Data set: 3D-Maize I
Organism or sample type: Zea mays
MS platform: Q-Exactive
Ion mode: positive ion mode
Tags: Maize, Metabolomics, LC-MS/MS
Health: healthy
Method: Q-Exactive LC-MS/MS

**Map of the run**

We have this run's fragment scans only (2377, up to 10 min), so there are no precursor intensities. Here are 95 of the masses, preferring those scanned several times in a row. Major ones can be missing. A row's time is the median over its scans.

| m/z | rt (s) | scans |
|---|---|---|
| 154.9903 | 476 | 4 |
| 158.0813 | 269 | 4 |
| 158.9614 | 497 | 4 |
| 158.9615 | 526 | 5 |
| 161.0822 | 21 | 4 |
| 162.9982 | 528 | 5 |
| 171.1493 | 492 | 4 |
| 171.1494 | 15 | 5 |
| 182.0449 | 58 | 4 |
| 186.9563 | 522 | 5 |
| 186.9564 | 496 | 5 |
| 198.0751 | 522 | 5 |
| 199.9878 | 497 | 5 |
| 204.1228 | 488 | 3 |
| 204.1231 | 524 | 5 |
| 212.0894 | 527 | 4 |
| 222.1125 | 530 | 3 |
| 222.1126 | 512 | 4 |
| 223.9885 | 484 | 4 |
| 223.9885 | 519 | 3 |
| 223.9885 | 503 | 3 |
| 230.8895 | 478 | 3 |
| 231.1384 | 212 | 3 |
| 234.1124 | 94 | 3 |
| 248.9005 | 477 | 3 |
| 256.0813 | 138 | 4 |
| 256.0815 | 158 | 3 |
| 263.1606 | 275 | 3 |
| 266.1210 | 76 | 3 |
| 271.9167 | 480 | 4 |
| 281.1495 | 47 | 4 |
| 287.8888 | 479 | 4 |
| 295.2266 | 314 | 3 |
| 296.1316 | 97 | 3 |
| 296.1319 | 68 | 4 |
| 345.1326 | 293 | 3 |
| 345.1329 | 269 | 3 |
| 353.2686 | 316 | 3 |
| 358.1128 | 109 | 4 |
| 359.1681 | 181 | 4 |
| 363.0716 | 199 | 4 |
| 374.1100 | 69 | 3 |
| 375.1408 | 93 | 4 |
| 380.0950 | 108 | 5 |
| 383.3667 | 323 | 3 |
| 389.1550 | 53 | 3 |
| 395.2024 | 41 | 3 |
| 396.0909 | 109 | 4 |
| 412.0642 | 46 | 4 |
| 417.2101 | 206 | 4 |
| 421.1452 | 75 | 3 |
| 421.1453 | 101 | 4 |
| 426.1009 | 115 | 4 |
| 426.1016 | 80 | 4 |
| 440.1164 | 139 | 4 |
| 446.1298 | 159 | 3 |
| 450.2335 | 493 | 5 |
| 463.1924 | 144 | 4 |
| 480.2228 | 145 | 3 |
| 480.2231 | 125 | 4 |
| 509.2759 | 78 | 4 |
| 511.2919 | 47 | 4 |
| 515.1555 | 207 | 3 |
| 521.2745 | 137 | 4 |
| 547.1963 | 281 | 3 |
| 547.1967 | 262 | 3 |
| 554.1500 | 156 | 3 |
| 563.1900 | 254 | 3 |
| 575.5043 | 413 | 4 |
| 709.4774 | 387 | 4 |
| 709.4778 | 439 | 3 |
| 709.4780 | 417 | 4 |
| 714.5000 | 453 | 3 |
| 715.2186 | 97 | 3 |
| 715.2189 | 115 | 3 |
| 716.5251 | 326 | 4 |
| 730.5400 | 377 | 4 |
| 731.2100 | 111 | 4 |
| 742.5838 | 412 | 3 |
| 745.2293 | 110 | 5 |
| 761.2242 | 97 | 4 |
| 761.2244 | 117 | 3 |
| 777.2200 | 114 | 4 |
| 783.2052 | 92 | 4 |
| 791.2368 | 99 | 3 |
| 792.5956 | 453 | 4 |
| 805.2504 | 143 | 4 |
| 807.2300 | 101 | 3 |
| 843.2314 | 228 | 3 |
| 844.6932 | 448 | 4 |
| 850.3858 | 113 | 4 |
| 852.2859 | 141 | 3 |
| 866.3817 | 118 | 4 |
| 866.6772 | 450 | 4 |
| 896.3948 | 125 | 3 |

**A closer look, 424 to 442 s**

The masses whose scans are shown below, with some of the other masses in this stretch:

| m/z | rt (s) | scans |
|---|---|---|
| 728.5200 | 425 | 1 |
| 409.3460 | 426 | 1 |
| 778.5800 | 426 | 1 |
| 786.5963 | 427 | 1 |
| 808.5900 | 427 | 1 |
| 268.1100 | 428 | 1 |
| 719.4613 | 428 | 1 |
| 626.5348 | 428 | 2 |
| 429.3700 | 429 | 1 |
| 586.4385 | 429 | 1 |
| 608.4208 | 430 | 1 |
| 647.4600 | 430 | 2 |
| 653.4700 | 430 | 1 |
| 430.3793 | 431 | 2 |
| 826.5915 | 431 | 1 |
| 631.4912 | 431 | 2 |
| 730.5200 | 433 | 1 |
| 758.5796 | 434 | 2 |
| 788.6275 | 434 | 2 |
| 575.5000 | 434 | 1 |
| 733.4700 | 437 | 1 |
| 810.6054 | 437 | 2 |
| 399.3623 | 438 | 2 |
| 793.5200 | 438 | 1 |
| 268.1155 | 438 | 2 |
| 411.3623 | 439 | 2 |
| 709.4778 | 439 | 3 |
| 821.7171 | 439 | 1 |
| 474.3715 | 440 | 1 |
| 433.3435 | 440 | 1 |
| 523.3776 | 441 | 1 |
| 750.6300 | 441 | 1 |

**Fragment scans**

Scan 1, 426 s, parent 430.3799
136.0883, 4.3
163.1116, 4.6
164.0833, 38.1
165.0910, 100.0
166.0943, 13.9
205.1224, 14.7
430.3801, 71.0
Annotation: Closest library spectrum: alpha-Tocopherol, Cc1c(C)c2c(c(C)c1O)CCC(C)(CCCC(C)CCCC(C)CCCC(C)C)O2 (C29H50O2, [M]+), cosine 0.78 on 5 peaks; too weak to name it.

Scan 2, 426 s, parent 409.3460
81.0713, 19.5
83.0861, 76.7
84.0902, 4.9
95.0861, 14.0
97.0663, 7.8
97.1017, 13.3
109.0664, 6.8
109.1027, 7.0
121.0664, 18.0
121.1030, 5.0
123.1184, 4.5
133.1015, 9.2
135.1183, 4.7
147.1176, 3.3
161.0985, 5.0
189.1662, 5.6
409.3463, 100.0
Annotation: C29H45O+; most likely C29H44O as [M+H]+. No structure assigned. Class: Steroids and steroid derivatives. A better scan would help confirm this.
Peak formulas, by exact mass:
- 83.0861 C6H11+
- 95.0861 C7H11+
- 97.1017 C7H13+
- 133.1015 C10H13+
- 147.1176 C11H15+
- 409.3463 C29H45O+ precursor
Chance of each structure:
- CCC(C=CC(C)C1CCC2C3C=CC4=CC(=O)CCC4(C)C3CCC12C)C(C)C as [M+H]+ (in silico) 0.13
- 6-Hydroxystigmasta-4,22-dien-3-one, CCC(C=CC(C)C1CCC2C3CC(O)C4=CC(=O)CCC4(C)C3CCC12C)C(C)C as [M+H-H2O]+ 0.05
- not listed 0.82

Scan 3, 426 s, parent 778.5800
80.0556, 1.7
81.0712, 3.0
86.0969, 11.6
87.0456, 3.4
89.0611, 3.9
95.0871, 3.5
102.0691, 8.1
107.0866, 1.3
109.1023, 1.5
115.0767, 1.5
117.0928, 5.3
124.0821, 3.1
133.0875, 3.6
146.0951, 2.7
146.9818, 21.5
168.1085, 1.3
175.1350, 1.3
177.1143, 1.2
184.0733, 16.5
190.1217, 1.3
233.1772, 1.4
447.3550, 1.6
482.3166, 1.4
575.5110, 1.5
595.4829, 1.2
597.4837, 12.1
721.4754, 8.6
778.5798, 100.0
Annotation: Small ions: 109.1023 C8H13+, 107.0866 C8H11+, 86.0969 C5H12N+.

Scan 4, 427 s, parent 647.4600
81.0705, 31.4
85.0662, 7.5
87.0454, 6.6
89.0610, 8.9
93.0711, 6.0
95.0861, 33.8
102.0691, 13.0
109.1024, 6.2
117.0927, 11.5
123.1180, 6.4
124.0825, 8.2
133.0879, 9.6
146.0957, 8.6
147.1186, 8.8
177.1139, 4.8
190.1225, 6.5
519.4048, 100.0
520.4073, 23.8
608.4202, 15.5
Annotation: Ion formula probably C42H64O3P+. A better scan would help confirm this. Much of the strong signal is not assigned to this ion.

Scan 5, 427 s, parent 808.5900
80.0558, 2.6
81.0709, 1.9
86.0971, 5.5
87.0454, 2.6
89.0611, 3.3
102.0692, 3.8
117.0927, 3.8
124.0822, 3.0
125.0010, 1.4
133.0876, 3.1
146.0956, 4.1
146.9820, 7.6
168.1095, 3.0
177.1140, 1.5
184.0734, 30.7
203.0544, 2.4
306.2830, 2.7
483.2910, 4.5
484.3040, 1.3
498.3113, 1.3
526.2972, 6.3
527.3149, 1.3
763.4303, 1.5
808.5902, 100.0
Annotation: Small ions: 86.0971 C5H12N+, 81.0709 C6H9+.

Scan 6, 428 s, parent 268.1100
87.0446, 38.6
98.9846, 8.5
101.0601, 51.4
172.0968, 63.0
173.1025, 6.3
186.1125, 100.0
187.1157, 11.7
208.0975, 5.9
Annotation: Small ions: 101.0601 C5H9O2+, 87.0446 C4H7O2+.

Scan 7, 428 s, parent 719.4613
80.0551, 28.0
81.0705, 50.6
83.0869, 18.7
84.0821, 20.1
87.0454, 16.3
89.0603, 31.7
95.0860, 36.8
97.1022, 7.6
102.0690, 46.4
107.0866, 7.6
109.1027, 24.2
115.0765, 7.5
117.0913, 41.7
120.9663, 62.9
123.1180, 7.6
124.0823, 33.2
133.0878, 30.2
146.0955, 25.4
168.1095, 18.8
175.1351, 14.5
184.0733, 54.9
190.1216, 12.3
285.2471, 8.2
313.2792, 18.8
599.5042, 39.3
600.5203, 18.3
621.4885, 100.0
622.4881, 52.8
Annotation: Mass differences fit H3PO4 to 621.4885. Small ions: 123.1180 C9H15+, 115.0765 C6H11O2+, 107.0866 C8H11+, 97.1022 C7H13+, 95.0860 C7H11+, 89.0603 C4H9O2+, 81.0705 C6H9+. Often a marker: 89.0603 (polyethylene glycol unit); isomers are possible.

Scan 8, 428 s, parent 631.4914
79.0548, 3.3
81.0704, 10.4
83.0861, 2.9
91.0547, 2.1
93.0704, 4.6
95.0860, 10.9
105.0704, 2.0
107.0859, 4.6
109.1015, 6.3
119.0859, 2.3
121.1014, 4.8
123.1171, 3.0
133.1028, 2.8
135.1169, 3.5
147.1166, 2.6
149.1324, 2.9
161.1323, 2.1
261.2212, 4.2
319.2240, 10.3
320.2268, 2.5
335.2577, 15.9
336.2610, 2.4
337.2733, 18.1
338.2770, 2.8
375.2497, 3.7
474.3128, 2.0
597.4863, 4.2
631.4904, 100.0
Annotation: Ion formula probably C37H68NaO6+.
Peak formulas, by exact mass:
- 79.0548 C6H7+
- 81.0704 C6H9+
- 83.0861 C6H11+
- 91.0547 C7H7+
- 93.0704 C7H9+
- 95.0860 C7H11+
- 105.0704 C8H9+
- 107.0859 C8H11+
- 109.1015 C8H13+
- 119.0859 C9H11+
- 121.1014 C9H13+
- 123.1171 C9H15+
- 135.1169 C10H15+
- 147.1166 C11H15+
- 149.1324 C11H17+
- 161.1323 C12H17+
- 261.2212 C18H29O+
- 319.2240 C18H32NaO3+
- 375.2497 C21H36NaO4+
- 631.4904 C37H68NaO6+ precursor

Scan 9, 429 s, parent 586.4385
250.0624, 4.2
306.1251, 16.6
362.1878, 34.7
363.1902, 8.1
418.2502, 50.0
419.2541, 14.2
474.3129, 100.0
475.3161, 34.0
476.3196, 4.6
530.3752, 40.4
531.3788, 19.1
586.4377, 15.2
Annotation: C36H61NO3P+; most likely C36H60NO3P as [M+H]+. No structure assigned. Class: Benzene and substituted derivatives.
Peak formulas, by exact mass:
- 250.0624 C12H13NO3P+
- 306.1251 C16H21NO3P+
- 362.1878 C20H29NO3P+
- 418.2502 C24H37NO3P+
- 474.3129 C28H45NO3P+
- 530.3752 C32H53NO3P+ (loss of C4H8)
- 586.4377 C36H61NO3P+ precursor
Chance of each structure for C36H60NO3P [M+H]+:
- CCCCN(CCCC)P(=O)(Oc1ccc(C(C)(C)C)cc1C(C)(C)C)Oc1ccc(C(C)(C)C)cc1C(C)(C)C (in silico) 0.11
- CC(C)(C)c1cc(C(C)(C)C)c(OP(N)(=O)Oc2c(C(C)(C)C)cc(C(C)(C)C)cc2C(C)(C)C)c(C(C)(C)C)c1 (in silico) 0.03
- not listed 0.86

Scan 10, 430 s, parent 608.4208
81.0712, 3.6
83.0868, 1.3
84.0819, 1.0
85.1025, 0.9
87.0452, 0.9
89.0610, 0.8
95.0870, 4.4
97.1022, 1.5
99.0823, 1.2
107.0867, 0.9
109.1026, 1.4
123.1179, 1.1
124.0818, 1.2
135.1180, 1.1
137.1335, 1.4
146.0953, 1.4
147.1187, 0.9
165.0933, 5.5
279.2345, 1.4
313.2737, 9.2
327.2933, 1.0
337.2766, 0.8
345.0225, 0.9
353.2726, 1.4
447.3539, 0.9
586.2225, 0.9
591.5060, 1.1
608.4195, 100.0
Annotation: Comes out with scan 9, and the two masses fit one molecule, C36H60NO3P, as [M+H]+ there and [M+Na]+ here. The ion is then C36H60NNaO3P+.

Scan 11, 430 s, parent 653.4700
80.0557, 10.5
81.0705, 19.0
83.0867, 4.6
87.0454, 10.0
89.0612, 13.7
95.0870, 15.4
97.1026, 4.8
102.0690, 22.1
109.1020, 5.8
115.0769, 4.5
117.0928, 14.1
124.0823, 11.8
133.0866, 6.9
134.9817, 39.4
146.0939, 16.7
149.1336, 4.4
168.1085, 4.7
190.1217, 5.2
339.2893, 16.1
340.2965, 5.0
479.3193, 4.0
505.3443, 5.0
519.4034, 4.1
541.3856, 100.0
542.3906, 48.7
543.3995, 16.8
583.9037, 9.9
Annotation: Small ions: 133.0866 C6H13O3+, 109.1020 C8H13+, 81.0705 C6H9+.

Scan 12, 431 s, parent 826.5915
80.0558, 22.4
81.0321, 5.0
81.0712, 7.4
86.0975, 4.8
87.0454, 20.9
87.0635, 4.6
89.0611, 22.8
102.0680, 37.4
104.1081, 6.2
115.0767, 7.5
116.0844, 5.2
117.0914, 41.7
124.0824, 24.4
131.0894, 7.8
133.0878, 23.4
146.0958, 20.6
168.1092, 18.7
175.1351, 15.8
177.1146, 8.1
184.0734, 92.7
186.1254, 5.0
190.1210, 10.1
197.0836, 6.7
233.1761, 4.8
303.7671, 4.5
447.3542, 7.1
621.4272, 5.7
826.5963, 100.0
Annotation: Small ions: 117.0914 C6H13O2+, 104.1081 C5H14NO+, 86.0975 C5H12N+.

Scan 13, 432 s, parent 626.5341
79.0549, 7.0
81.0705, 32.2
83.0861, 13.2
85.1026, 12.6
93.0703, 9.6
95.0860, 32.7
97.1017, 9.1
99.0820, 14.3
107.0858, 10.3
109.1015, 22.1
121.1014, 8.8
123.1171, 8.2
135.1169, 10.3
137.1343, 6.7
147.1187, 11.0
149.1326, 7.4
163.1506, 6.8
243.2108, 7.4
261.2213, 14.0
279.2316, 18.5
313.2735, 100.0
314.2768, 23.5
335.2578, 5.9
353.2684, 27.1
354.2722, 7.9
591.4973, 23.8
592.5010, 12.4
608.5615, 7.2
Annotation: Ion formula probably C37H72NO6+.
Peak formulas, by exact mass:
- 79.0549 C6H7+
- 81.0705 C6H9+
- 83.0861 C6H11+
- 93.0703 C7H9+
- 95.0860 C7H11+
- 97.1017 C7H13+
- 107.0858 C8H11+
- 109.1015 C8H13+
- 121.1014 C9H13+
- 123.1171 C9H15+
- 135.1169 C10H15+
- 149.1326 C11H17+
- 243.2108 C18H27+
- 261.2213 C18H29O+
- 279.2316 C18H31O2+
- 313.2735 C19H37O3+
- 335.2578 C21H35O3+
- 353.2684 C21H37O4+
- 591.4973 C37H67O5+ (loss of H2O + NH3)

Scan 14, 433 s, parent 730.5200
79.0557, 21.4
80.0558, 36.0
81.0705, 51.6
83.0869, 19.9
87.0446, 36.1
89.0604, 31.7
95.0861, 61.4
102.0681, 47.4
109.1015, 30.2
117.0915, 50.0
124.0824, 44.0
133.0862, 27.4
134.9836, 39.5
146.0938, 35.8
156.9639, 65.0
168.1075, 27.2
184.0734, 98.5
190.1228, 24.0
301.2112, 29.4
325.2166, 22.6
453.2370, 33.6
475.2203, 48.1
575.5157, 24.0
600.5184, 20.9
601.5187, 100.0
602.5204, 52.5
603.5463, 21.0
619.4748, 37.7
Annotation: Small ions: 117.0915 C6H13O2+, 109.1015 C8H13+, 95.0861 C7H11+, 89.0604 C4H9O2+, 87.0446 C4H7O2+, 81.0705 C6H9+. Often a marker: 89.0604 (polyethylene glycol unit); isomers are possible.

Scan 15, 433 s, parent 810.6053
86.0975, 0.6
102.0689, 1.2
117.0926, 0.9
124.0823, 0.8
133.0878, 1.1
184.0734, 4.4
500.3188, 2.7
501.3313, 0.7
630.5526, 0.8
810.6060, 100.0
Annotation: phosphatidylcholine; PC 38:4; C46H84NO8P; [M+H]+.
Peak formulas, by exact mass:
- 86.0975 C5H12N+
- 184.0734 C5H15NO4P+
- 810.6060 C46H85NO8P+ precursor

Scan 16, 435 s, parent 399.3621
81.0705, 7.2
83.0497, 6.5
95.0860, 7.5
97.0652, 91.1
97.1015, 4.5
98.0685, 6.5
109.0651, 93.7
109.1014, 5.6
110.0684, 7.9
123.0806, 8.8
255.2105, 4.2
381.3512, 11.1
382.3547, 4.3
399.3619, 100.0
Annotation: [M+H]+ of C28H46O; best candidate, uncertain: campest-4-en-3-one, CC(C)C(C)CCC(C)C1CCC2C3CCC4=CC(=O)CCC4(C)C3CCC12C. Class: Steroids and steroid derivatives.
Peak formulas, by exact mass:
- 81.0705 C6H9+
- 83.0497 C5H7O+
- 95.0860 C7H11+
- 97.0652 C6H9O+
- 97.1015 C7H13+
- 109.0651 C7H9O+
- 109.1014 C8H13+
- 123.0806 C8H11O+
- 255.2105 C19H27+
- 381.3512 C28H45+ (loss of H2O)
- 399.3619 C28H47O+ precursor
Chance of each structure for C28H46O [M+H]+:
- campest-4-en-3-one, CC(C)C(C)CCC(C)C1CCC2C3CCC4=CC(=O)CCC4(C)C3CCC12C 0.70
- CCC(C)CCCC(C)C1CCC2C3CCC4=CC(=O)CCC4(C)C3CCC12C 0.03
- not listed 0.27

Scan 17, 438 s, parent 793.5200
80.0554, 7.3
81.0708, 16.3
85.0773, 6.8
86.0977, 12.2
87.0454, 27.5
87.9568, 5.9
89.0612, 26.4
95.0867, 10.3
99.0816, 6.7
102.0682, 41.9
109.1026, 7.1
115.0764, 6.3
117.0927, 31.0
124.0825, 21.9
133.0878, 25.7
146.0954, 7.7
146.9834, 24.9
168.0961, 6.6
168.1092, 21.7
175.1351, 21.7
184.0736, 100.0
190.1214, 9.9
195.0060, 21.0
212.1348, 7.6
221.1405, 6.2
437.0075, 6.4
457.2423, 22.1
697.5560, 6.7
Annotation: Small ions: 115.0764 C6H11O2+, 99.0816 C6H11O+, 81.0708 C6H9+.

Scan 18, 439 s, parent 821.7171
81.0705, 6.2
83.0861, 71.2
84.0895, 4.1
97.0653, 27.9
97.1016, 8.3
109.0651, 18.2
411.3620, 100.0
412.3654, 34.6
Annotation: Ion formula probably C58H93O2+. This ion alone may not settle the call.
Peak formulas, by exact mass:
- 81.0705 C6H9+
- 83.0861 C6H11+
- 97.0653 C6H9O+
- 97.1016 C7H13+
- 109.0651 C7H9O+
- 411.3620 C29H47O+

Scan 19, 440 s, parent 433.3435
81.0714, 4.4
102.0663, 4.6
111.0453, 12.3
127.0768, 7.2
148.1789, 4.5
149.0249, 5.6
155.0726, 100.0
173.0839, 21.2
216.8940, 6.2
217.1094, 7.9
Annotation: Candidate ion formulas, none certain: C26H45N2O3+, score 0.11.

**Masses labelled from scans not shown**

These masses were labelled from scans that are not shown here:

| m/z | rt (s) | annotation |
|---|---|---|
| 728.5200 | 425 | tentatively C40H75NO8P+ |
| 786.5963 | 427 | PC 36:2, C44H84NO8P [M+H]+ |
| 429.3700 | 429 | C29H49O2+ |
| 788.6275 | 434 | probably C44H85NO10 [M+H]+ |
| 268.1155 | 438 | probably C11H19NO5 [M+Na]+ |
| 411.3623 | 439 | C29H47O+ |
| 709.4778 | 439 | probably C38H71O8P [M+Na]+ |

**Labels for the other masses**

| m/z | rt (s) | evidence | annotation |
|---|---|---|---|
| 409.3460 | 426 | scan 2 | probably C29H44O [M+H]+ |
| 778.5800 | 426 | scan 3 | unknown |
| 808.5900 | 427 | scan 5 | unknown |
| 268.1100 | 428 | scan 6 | unknown |
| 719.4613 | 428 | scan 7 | unknown |
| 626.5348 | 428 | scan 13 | tentatively C37H72NO6+ |
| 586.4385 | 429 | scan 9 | probably C36H60NO3P [M+H]+ |
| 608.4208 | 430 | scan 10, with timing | probably [M+Na]+ of the molecule that gives 586.4385 (C36H60NO3P) |
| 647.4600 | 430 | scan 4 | tentatively C42H64O3P+ (the spectrum may be mixed) |
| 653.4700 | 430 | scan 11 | unknown |
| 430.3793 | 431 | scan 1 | unknown |
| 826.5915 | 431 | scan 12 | unknown |
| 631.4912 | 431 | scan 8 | tentatively C37H68NaO6+ |
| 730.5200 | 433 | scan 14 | unknown |
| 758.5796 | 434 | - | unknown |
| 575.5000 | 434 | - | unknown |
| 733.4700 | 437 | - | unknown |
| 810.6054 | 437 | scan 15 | PC 38:4, C46H84NO8P [M+H]+ |
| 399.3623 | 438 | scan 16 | tentatively campest-4-en-3-one, C28H46O [M+H]+ |
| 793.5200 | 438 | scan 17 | unknown |
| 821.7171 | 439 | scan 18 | tentatively C58H93O2+ |
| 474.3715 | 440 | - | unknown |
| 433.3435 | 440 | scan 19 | unknown |
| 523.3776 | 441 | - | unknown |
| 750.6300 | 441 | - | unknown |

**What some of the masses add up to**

- At 429 s, 2 masses probably come from one molecule, C36H60NO3P: 586.4385 [M+H]+ and 608.4208 [M+Na]+.